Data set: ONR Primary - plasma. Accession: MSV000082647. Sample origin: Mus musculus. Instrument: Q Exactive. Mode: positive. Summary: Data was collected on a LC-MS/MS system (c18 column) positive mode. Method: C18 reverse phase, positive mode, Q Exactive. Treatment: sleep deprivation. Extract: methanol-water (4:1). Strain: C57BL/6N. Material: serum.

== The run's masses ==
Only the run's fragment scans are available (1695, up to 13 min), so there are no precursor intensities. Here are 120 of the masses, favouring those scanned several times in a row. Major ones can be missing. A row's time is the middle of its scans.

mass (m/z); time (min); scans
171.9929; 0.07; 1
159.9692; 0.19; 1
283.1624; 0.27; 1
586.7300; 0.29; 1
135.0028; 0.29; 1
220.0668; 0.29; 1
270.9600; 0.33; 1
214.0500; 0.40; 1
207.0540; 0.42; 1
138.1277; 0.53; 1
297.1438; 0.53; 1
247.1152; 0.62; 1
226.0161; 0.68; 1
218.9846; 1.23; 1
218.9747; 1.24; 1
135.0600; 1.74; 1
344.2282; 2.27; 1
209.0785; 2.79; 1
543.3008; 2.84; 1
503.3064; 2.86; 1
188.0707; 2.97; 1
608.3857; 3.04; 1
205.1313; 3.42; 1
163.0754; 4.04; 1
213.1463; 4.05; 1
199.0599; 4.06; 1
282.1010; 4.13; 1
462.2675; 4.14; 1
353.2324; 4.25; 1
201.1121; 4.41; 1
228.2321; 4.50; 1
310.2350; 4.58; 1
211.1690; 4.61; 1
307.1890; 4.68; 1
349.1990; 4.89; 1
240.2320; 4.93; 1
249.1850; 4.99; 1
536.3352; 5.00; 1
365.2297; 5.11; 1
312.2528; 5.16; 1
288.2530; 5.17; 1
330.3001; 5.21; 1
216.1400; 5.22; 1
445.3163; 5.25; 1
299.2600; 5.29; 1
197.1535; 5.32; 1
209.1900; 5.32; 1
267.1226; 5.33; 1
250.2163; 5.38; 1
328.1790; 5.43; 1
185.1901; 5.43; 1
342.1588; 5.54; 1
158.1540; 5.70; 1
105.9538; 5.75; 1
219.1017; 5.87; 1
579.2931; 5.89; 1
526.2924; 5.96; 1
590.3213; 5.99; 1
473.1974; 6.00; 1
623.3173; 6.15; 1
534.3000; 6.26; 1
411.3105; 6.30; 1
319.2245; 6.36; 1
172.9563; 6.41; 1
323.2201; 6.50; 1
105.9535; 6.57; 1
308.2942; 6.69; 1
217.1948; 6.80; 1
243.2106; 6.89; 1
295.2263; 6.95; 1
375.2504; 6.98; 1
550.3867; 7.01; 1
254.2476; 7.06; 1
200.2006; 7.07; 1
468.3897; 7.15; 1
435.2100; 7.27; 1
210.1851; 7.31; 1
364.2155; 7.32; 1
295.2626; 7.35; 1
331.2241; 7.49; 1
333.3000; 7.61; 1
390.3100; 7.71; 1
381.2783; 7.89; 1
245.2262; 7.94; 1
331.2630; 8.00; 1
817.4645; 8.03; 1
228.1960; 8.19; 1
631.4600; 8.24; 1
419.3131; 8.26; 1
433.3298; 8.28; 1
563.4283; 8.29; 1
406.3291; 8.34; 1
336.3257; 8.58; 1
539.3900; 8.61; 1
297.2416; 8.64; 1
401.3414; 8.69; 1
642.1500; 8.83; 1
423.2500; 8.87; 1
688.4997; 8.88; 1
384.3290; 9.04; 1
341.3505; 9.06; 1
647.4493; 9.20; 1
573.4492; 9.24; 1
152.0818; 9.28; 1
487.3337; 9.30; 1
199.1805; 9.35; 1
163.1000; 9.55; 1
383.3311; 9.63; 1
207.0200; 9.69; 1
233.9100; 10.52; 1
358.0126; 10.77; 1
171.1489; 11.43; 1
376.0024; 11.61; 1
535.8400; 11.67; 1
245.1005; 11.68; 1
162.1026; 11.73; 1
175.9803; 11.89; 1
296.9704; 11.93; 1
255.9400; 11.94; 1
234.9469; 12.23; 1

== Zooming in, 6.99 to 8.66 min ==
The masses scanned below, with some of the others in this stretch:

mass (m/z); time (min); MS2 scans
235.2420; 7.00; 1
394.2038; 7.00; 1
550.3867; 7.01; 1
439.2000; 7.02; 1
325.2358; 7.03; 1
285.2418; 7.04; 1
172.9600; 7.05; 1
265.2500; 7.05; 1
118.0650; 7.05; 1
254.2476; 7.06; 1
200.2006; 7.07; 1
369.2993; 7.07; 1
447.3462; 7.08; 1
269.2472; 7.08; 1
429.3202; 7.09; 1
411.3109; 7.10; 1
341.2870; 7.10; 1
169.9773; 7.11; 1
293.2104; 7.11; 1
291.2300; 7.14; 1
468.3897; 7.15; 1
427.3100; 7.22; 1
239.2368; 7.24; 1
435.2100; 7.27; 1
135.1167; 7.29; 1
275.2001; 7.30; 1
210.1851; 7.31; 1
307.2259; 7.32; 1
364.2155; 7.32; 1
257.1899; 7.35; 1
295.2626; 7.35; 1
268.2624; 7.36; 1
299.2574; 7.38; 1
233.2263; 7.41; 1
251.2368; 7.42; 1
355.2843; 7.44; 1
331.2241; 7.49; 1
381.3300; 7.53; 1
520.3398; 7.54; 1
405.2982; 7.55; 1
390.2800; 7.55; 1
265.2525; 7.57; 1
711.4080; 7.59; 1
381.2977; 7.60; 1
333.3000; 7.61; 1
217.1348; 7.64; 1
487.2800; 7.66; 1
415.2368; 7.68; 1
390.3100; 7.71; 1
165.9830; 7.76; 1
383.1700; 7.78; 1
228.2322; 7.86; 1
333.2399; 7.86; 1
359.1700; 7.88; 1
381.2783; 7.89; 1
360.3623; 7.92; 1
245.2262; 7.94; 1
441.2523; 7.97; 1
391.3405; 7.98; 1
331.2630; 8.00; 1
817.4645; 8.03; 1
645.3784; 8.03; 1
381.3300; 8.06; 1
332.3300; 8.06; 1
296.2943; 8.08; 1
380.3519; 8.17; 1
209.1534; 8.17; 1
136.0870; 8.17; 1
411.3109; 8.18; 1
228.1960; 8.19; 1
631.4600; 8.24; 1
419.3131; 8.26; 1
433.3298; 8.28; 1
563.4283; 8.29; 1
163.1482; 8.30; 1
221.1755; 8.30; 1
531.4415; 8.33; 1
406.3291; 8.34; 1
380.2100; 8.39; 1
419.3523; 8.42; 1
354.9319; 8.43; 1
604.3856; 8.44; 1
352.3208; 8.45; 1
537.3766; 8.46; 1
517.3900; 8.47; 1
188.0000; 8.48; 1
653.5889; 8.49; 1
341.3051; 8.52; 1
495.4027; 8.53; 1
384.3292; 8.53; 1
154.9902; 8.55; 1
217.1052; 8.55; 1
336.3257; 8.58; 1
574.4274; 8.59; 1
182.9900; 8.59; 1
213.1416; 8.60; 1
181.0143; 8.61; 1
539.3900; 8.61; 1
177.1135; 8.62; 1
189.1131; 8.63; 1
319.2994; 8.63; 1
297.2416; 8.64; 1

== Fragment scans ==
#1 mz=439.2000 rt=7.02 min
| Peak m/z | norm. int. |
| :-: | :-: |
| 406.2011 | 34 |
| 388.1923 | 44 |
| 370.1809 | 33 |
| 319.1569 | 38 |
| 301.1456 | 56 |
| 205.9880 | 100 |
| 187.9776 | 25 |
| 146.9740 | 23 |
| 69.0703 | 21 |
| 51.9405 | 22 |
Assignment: Reads as calcium adduct ion (CaC18H38NO6Cl+).

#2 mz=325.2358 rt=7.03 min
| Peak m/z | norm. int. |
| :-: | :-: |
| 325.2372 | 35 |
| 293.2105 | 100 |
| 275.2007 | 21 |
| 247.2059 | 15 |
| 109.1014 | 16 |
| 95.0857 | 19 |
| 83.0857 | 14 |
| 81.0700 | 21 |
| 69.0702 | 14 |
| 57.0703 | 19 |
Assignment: Likely formula C19H32O4 ([M+H]+, ion C19H33O4+).
Fragment ions:
57.0703 C4H9+
69.0702 C5H9+
81.0700 C6H9+
83.0857 C6H11+
95.0857 C7H11+
109.1014 C8H13+
247.2059 C17H27O+
275.2007 C18H27O2+
293.2105 C18H29O3+
325.2372 C19H33O4+ (precursor)

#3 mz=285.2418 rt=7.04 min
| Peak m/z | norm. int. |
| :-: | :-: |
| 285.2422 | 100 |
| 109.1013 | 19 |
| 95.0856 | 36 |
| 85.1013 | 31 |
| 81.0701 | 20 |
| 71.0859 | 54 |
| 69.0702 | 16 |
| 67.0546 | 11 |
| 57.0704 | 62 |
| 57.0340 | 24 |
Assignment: Tentative composition C17H33O3+. A better scan would help confirm this.
Fragment ions:
57.0340 C3H5O+
57.0704 C4H9+
67.0546 C5H7+
69.0702 C5H9+
71.0859 C5H11+
81.0701 C6H9+
85.1013 C6H13+
95.0856 C7H11+
109.1013 C8H13+
285.2422 C17H33O3+ (precursor)

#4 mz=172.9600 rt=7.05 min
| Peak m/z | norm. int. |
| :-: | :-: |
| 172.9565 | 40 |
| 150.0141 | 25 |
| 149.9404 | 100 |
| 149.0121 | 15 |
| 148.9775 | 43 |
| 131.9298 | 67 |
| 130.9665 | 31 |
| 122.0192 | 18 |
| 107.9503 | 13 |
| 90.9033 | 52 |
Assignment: Reads as inorganic or metal-containing ion.

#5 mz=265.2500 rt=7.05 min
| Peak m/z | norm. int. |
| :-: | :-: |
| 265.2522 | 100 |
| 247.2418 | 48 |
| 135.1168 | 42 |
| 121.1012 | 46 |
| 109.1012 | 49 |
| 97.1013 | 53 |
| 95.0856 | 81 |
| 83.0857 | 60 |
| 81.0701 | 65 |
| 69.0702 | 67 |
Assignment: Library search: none. Candidate ion formulas, none certain: C16H34NaO+, score 0.24.

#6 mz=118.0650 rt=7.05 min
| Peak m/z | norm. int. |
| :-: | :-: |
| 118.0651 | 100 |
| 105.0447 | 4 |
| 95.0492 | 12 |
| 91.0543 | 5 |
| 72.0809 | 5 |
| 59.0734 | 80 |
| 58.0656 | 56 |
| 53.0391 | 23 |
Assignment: Composition C8H8N+; not identified further.

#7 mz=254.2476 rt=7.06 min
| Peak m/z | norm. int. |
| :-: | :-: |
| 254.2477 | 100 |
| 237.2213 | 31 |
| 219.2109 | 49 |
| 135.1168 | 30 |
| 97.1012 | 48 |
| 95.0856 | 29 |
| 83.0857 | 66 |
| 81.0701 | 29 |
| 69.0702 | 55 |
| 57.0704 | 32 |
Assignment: Likely formula C16H31NO ([M+H]+, ion C16H32NO+).
Fragment ions:
57.0704 C4H9+
69.0702 C5H9+
81.0701 C6H9+
83.0857 C6H11+
95.0856 C7H11+
97.1012 C7H13+
135.1168 C10H15+
219.2109 C16H27+
237.2213 C16H29O+
254.2477 C16H32NO+ (precursor)

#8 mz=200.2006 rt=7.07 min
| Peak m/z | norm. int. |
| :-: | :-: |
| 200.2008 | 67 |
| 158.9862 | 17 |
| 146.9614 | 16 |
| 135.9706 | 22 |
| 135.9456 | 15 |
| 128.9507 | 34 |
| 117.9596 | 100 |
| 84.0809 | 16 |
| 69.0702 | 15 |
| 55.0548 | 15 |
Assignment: Tentative composition C12H26NO+. Some main peaks are unassigned, so the spectrum may be mixed.

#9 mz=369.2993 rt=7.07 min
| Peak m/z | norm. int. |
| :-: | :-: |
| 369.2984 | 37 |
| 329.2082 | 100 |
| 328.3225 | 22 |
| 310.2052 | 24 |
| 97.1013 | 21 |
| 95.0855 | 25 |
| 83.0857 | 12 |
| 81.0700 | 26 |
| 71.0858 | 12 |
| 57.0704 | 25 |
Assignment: Composition C22H41O4+; not identified further. A better scan would help confirm this.

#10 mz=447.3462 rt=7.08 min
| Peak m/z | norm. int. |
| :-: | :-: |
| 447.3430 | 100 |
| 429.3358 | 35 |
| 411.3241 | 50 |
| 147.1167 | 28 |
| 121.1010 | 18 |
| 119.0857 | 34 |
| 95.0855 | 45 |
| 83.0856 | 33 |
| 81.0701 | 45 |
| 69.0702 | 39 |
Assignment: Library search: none. Formula: undetermined. Losses from the precursor: H2O to 429.3358, 2 H2O to 411.3241. Fragments with one fitting formula: 147.1167 C11H15+, 121.1010 C9H13+, 119.0857 C9H11+, 95.0855 C7H11+, 83.0856 C6H11+, 81.0701 C6H9+, 69.0702 C5H9+.

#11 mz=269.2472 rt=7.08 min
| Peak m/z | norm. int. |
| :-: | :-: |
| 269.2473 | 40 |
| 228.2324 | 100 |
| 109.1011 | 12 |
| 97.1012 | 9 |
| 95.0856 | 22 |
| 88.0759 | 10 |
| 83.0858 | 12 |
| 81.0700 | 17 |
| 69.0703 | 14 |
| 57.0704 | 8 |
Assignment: Composition C17H33O2+; not identified further.

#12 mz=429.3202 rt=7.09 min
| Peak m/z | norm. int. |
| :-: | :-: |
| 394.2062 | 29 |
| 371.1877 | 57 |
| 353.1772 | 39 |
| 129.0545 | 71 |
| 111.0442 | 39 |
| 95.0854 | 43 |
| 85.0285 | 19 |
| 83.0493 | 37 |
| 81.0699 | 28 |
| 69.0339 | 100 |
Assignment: Tentatively Sorbitan monooleate, CCCCCCCCC=CCCCCCCCC(=O)OCC(O)C1OCC(O)C1O or a related isomer (C24H44O6, [M+H]+).
Candidates for C24H44O6 [M+H]+, with the chance of each:
Sorbitan monooleate, CCCCCCCCC=CCCCCCCCC(=O)OCC(O)C1OCC(O)C1O: 47%
CCCCCCCCC=CCCCCCCCC(=O)OC(CO)C1OCC(O)C1O: 5%
none of these: 48%
Fragment ions:
69.0339 C4H5O+
81.0699 C6H9+
83.0493 C5H7O+
85.0285 C4H5O2+
95.0854 C7H11+
111.0442 C6H7O2+
129.0545 C6H9O3+

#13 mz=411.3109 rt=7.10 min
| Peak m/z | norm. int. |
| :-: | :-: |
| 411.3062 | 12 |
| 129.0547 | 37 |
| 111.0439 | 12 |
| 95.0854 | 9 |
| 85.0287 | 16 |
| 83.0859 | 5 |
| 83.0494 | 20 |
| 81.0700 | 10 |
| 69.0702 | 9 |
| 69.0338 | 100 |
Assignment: Elutes with scan 12, and the two masses fit one molecule, C24H44O6, as [M+H]+ there and [M+H-H2O]+ here. Tentatively Sorbitan monooleate, CCCCCCCCC=CCCCCCCCC(=O)OCC(O)C1OCC(O)C1O or a related isomer (C24H44O6, [M+H-H2O]+).
Candidates, with the chance of each:
Sorbitan monooleate, CCCCCCCCC=CCCCCCCCC(=O)OCC(O)C1OCC(O)C1O as [M+H-H2O]+: 42%
CCCCCCCCC=CCCCCCCCC(=O)OC1COC2C(O)COC12 as [M+H]+: 22%
CCCCCCCCC=CCCCCCCCC(=O)OC(CO)C1OCC(O)C1O as [M+H-H2O]+: 5%
none of these: 31%
Fragment ions:
69.0338 C4H5O+
69.0702 C5H9+
81.0700 C6H9+
83.0494 C5H7O+
83.0859 C6H11+
85.0287 C4H5O2+
95.0854 C7H11+
111.0439 C6H7O2+
129.0547 C6H9O3+
411.3062 C24H43O5+ (precursor)

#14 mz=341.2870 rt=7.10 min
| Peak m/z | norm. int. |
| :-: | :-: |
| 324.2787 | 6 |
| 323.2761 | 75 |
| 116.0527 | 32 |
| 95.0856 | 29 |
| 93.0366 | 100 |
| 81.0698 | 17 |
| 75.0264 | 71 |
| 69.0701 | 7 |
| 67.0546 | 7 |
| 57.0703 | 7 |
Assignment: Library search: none. Candidate ion formulas, none certain: C21H41OS+, score 0.39. Losses from the precursor: H2O to 323.2761. Fragments with one fitting formula: 95.0856 C7H11+, 81.0698 C6H9+, 69.0701 C5H9+, 67.0546 C5H7+, 57.0703 C4H9+.

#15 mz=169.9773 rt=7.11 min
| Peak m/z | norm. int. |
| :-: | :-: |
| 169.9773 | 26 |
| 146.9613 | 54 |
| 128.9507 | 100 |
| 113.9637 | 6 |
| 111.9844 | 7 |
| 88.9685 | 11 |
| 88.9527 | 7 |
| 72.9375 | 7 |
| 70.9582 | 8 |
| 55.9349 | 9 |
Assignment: Reads as inorganic or metal-containing ion.

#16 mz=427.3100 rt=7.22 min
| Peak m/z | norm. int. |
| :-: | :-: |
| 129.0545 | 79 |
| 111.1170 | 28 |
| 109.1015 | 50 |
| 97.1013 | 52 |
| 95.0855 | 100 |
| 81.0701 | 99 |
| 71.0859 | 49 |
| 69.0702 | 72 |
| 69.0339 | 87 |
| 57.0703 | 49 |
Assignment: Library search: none. Formula: undetermined. Fragments with one fitting formula: 129.0545 C6H9O3+, 111.1170 C8H15+, 109.1015 C8H13+, 97.1013 C7H13+, 95.0855 C7H11+, 81.0701 C6H9+, 71.0859 C5H11+, 69.0702 C5H9+, 69.0339 C4H5O+, 57.0703 C4H9+.

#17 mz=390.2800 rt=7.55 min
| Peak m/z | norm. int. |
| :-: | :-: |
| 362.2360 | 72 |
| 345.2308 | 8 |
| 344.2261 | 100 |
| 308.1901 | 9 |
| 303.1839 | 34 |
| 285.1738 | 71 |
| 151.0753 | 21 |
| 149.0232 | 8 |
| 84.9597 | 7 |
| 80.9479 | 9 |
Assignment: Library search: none. Formula: undetermined.

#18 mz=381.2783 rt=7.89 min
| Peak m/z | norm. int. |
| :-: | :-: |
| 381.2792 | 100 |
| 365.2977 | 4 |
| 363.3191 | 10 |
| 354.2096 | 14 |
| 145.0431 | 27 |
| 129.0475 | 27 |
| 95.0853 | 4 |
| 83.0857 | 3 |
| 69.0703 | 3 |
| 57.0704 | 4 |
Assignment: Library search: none. Formula: undetermined. Fragments with one fitting formula: 95.0853 C7H11+, 83.0857 C6H11+, 69.0703 C5H9+, 57.0704 C4H9+.

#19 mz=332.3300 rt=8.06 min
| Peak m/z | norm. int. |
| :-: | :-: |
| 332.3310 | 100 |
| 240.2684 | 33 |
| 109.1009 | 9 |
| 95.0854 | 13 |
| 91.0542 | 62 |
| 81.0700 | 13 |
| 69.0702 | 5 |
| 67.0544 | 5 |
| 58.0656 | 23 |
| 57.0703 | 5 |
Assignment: Tentatively Benzyl-dimethyl-tetradecylammonium, CCCCCCCCCCCCCC[N+](C)(C)Cc1ccccc1 or a related isomer (C23H42N, [M]+).
Fragment ions:
57.0703 C4H9+
58.0656 C3H8N+
67.0544 C5H7+
69.0702 C5H9+
81.0700 C6H9+
91.0542 C7H7+
95.0854 C7H11+
109.1009 C8H13+
240.2684 C16H34N+
332.3310 C23H42N+ (precursor)

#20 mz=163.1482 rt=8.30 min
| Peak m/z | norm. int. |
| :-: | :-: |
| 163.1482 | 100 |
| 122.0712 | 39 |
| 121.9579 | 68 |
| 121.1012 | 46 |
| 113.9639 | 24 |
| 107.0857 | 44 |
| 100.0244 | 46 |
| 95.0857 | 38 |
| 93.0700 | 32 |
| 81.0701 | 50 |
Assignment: Composition C12H19+; not identified further. A better scan would help confirm this.

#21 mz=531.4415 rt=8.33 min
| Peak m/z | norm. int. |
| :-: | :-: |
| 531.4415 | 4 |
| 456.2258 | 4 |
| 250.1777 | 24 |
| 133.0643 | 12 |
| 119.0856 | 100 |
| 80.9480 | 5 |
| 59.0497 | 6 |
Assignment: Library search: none. Candidate ion formulas, none certain: C34H59O4+, score 0.77. The first would be C34H58O4 as [M+H]+. If C34H59O4+: fragments: 133.0643 C9H9O+, 119.0856 C9H11+, 59.0497 C3H7O+.

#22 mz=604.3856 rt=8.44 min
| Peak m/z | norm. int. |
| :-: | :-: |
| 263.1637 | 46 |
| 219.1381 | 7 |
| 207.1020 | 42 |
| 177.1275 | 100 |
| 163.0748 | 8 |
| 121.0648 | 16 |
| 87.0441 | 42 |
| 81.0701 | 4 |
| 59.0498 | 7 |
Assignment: Likely Cc1cc(CCC(=O)OCCOCCOCCOC(=O)CCc2cc(C)c(O)c(C(C)(C)C)c2)cc(C(C)(C)C)c1O (C34H50O8, [M+NH4]+). Likely class: Benzene and substituted derivatives.
Candidates for C34H50O8 [M+NH4]+, with the chance of each:
Cc1cc(CCC(=O)OCCOCCOCCOC(=O)CCc2cc(C)c(O)c(C(C)(C)C)c2)cc(C(C)(C)C)c1O: 84%
none of these: 16%
Fragment ions:
59.0498 C3H7O+
81.0701 C6H9+
87.0441 C4H7O2+
121.0648 C8H9O+
163.0748 C10H11O2+
177.1275 C12H17O+
207.1020 C12H15O3+
219.1381 C14H19O2+
263.1637 C16H23O3+

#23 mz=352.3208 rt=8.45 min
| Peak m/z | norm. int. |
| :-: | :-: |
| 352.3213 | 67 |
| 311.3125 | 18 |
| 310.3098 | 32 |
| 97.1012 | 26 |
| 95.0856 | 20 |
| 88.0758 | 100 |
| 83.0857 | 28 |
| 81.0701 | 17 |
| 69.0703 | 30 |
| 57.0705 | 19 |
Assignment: Composition C22H42NO2+; not identified further. A better scan would help confirm this.
Fragment ions:
57.0705 C4H9+
69.0703 C5H9+
81.0701 C6H9+
83.0857 C6H11+
88.0758 C4H10NO+
95.0856 C7H11+
97.1012 C7H13+
310.3098 C20H40NO+
352.3213 C22H42NO2+ (precursor)

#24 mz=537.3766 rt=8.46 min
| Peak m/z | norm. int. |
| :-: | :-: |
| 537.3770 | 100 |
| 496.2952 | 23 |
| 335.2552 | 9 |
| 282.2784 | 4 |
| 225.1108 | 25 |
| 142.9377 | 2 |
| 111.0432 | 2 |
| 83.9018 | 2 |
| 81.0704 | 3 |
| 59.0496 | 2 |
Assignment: Likely formula C29H54O7 ([M+Na]+, ion C29H54NaO7+).
Candidates for C29H54O7 [M+Na]+, with the chance of each:
CCCCCCCCC(O)C(CCCCCCCC(=O)OC)OC(=O)CCCCCCCCC(=O)O: 9%
none of these: 91%
Fragment ions:
59.0496 C3H7O+
81.0704 C6H9+
111.0432 C6H7O2+
225.1108 C10H18NaO4+
335.2552 C19H36NaO3+
537.3770 C29H54NaO7+ (precursor)

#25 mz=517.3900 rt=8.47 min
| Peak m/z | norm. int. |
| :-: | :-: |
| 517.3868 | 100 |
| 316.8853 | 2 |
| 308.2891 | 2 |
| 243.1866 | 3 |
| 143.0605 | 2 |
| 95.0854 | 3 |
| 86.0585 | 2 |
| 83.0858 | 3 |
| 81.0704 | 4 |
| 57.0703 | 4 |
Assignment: Composition C32H53O5+; not identified further. A better scan would help confirm this.
Fragment ions:
57.0703 C4H9+
81.0704 C6H9+
83.0858 C6H11+
95.0854 C7H11+
517.3868 C32H53O5+ (precursor)

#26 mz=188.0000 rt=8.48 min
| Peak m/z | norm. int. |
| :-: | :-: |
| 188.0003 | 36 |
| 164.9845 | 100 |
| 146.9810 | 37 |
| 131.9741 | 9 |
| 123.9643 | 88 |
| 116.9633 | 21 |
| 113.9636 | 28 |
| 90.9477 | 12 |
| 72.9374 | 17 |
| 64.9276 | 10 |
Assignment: Reads as inorganic or metal-containing ion.

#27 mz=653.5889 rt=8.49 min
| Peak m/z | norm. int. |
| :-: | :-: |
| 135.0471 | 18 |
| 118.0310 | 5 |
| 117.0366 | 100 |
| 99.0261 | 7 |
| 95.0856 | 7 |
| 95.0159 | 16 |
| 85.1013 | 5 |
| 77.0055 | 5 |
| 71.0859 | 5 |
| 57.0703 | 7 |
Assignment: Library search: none. Candidate ion formulas, none certain: C41H81O3S+, score 0.21. Fragments with one fitting formula: 95.0856 C7H11+, 85.1013 C6H13+, 71.0859 C5H11+, 57.0703 C4H9+.

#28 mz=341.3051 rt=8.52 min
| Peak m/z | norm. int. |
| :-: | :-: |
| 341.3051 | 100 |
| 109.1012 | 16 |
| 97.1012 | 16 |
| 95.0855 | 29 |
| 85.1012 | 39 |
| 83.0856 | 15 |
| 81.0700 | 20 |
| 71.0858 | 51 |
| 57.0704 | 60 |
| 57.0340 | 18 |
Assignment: Tentatively the lipid MG 18:0 (C21H42O4, [M+H-H2O]+).
Fragment ions:
57.0340 C3H5O+
57.0704 C4H9+
71.0858 C5H11+
81.0700 C6H9+
83.0856 C6H11+
85.1012 C6H13+
95.0855 C7H11+
97.1012 C7H13+
109.1012 C8H13+
341.3051 C21H41O3+ (precursor)

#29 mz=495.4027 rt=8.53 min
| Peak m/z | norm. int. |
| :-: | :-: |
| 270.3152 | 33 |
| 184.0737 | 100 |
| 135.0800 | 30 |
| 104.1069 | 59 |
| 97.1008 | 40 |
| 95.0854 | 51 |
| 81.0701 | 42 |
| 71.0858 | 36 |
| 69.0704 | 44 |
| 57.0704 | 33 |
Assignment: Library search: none. Formula: undetermined. Fragments with one fitting formula: 104.1069 C5H14NO+, 97.1008 C7H13+, 95.0854 C7H11+, 81.0701 C6H9+, 71.0858 C5H11+, 69.0704 C5H9+, 57.0704 C4H9+. Possible markers: 104.1069 (choline).

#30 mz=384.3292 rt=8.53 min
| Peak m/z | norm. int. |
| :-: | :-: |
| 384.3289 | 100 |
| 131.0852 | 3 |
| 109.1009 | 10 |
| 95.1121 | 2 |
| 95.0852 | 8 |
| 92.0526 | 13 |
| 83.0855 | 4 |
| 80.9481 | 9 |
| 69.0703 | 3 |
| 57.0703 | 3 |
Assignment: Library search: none. Formula: undetermined. Fragments with one fitting formula: 131.0852 C10H11+, 109.1009 C8H13+, 95.0852 C7H11+, 83.0855 C6H11+, 69.0703 C5H9+, 57.0703 C4H9+.

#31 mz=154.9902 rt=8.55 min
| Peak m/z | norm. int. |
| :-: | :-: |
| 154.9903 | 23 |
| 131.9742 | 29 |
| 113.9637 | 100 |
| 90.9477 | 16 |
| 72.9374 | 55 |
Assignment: Reads as inorganic or metal-containing ion.

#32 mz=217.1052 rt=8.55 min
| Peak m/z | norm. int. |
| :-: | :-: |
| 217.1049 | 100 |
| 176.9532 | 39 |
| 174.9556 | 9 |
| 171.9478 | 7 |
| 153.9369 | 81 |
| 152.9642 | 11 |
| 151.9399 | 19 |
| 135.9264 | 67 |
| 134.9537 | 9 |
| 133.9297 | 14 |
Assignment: Reads as inorganic or metal-containing ion. A better scan would help confirm this.

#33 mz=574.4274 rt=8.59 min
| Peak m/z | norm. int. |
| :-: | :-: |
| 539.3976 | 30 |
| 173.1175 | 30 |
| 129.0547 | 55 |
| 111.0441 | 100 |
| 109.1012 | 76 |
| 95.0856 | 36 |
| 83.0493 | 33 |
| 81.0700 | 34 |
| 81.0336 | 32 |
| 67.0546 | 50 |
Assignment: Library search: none. Formula: undetermined. Fragments with one fitting formula: 173.1175 C9H17O3+, 129.0547 C6H9O3+, 111.0441 C6H7O2+, 109.1012 C8H13+, 95.0856 C7H11+, 83.0493 C5H7O+, 81.0700 C6H9+, 81.0336 C5H5O+, 67.0546 C5H7+.

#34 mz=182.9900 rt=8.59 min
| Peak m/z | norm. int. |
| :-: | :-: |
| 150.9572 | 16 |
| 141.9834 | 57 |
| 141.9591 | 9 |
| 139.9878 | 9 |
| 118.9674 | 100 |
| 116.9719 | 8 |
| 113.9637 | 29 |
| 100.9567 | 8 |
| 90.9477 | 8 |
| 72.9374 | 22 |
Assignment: Reads as inorganic or metal-containing ion.

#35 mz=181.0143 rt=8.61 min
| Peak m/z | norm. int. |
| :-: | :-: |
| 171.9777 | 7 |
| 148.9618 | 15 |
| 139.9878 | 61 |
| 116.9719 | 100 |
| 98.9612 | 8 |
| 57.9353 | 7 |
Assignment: Reads as inorganic or metal-containing ion.

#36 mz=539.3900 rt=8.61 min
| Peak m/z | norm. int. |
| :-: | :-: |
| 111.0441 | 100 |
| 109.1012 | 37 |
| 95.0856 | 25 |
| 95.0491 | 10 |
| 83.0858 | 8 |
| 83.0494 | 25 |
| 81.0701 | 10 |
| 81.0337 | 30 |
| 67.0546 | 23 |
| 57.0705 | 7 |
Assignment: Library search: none. Candidate ion formulas, none certain: C26H55N2O9+, score 0.23; C38H51O2+, score 0.11. Fragments with one fitting formula: 111.0441 C6H7O2+, 109.1012 C8H13+, 95.0856 C7H11+, 95.0491 C6H7O+, 83.0858 C6H11+, 83.0494 C5H7O+, 81.0701 C6H9+, 81.0337 C5H5O+, 67.0546 C5H7+, 57.0705 C4H9+.

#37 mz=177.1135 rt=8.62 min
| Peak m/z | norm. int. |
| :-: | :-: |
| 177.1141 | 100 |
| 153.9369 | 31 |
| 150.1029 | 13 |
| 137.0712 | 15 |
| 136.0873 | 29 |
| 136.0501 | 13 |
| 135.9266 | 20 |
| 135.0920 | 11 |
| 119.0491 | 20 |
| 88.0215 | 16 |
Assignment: Tentative composition C9H13N4+. A better scan would help confirm this.

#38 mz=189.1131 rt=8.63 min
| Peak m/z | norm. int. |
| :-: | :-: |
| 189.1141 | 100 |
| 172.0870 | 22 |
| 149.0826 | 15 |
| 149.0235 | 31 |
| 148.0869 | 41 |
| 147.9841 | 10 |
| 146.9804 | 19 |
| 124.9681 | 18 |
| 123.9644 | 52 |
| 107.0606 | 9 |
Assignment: Composition C10H13N4+; not identified further. Possibly formed in the source.

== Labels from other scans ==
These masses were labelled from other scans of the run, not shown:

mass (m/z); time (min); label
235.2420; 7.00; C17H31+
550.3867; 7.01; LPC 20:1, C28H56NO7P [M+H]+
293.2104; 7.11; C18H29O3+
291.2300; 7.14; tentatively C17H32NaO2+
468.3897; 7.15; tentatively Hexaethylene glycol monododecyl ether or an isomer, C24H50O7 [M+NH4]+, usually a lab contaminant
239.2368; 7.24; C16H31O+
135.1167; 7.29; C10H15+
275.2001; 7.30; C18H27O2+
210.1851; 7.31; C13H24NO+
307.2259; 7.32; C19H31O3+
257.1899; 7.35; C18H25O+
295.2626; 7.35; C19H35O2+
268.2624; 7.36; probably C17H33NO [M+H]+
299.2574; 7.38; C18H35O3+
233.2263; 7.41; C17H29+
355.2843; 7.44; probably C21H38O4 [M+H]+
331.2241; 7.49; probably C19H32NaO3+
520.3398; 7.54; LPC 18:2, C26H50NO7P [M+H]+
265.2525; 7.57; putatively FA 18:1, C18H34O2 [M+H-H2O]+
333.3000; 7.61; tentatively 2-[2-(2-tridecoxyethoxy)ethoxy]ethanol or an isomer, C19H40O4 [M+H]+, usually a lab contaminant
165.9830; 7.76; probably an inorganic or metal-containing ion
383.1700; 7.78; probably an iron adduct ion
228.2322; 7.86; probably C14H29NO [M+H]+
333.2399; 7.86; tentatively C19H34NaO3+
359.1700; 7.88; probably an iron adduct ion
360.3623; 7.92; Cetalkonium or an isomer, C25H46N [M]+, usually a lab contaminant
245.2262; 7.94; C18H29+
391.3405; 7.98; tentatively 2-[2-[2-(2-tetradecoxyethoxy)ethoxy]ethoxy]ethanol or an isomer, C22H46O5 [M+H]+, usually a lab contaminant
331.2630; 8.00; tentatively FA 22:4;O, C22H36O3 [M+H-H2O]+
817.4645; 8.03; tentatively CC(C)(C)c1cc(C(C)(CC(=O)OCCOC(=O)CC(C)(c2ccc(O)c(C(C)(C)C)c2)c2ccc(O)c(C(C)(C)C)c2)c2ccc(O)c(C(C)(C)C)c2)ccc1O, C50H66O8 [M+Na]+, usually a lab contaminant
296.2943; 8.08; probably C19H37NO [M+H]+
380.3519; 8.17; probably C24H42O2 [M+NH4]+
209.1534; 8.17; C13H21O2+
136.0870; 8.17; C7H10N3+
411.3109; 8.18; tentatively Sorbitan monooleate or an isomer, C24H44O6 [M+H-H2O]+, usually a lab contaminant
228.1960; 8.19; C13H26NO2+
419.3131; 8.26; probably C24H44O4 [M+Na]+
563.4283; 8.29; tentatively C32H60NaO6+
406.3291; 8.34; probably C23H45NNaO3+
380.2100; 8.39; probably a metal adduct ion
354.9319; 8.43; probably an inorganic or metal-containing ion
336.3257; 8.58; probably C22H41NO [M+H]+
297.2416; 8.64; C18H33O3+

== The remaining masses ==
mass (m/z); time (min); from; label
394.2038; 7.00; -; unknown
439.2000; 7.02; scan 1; probably a calcium adduct ion
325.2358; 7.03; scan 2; probably C19H32O4 [M+H]+
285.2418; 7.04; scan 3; tentatively C17H33O3+
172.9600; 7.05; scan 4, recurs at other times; probably an inorganic or metal-containing ion (perhaps background, or a peak's tail)
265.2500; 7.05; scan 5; unknown
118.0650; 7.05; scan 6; probably C8H8N+
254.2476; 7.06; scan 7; probably C16H31NO [M+H]+
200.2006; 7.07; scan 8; tentatively C12H26NO+ (the spectrum may be mixed)
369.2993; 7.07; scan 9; probably C22H41O4+
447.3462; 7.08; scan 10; unknown
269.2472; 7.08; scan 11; probably C17H33O2+
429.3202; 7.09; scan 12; tentatively Sorbitan monooleate or an isomer, C24H44O6 [M+H]+, usually a lab contaminant
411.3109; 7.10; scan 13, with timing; probably [M+H-H2O]+ of the molecule that gives 429.3202 (tentatively Sorbitan monooleate or an isomer), usually a lab contaminant
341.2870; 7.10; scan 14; unknown
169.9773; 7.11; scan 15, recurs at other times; probably an inorganic or metal-containing ion (perhaps background, or a peak's tail)
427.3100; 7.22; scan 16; unknown
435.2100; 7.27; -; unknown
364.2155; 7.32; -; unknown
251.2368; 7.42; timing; probably [M+H-NH3]+ of the molecule that gives 268.2624 (C17H33NO)
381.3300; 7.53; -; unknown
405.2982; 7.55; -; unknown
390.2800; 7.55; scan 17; unknown
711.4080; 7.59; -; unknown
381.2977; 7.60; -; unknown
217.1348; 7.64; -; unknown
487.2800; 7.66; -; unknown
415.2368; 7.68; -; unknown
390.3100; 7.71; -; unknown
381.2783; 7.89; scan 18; unknown
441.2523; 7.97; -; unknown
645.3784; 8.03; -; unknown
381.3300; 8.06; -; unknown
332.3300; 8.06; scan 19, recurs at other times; tentatively Benzyl-dimethyl-tetradecylammonium or an isomer, C23H42N [M]+, usually a lab contaminant (perhaps background, or a peak's tail)
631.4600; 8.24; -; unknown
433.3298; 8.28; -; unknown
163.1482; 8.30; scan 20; probably C12H19+
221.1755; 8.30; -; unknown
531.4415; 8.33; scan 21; unknown
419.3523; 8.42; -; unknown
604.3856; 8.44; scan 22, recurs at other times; likely Cc1cc(CCC(=O)OCCOCCOCCOC(=O)CCc2cc(C)c(O)c(C(C)(C)C)c2)cc(C(C)(C)C)c1O, C34H50O8 [M+NH4]+, usually a lab contaminant (perhaps background, or a peak's tail)
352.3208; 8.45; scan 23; probably C22H42NO2+
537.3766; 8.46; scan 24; probably C29H54O7 [M+Na]+
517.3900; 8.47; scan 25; probably C32H53O5+
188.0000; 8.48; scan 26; probably an inorganic or metal-containing ion
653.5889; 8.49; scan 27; unknown
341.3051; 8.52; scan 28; tentatively MG 18:0, C21H42O4 [M+H-H2O]+
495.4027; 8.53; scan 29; unknown
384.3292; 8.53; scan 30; unknown
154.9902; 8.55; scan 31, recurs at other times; probably an inorganic or metal-containing ion (perhaps background, or a peak's tail)
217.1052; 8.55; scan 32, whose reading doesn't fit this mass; unknown
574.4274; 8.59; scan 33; unknown
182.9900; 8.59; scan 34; probably an inorganic or metal-containing ion
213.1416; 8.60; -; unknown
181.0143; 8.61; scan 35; probably an inorganic or metal-containing ion
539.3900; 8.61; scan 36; unknown
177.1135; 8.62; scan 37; tentatively C9H13N4+
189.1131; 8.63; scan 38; probably C10H13N4+
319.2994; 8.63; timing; probably [M+H-NH3]+ of the molecule that gives 336.3257 (C22H41NO)

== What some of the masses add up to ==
- At 7.09 min, 2 masses probably come from one molecule, tentatively Sorbitan monooleate or an isomer (C24H44O6), usually a lab contaminant: 429.3202 [M+H]+ and 411.3109 [M+H-H2O]+.
- At 7.36 min, 2 masses probably come from one molecule, C17H33NO: 268.2624 [M+H]+ and 251.2368 [M+H-NH3]+.
- At 8.58 min, 2 masses probably come from one molecule, C22H41NO: 336.3257 [M+H]+ and 319.2994 [M+H-NH3]+.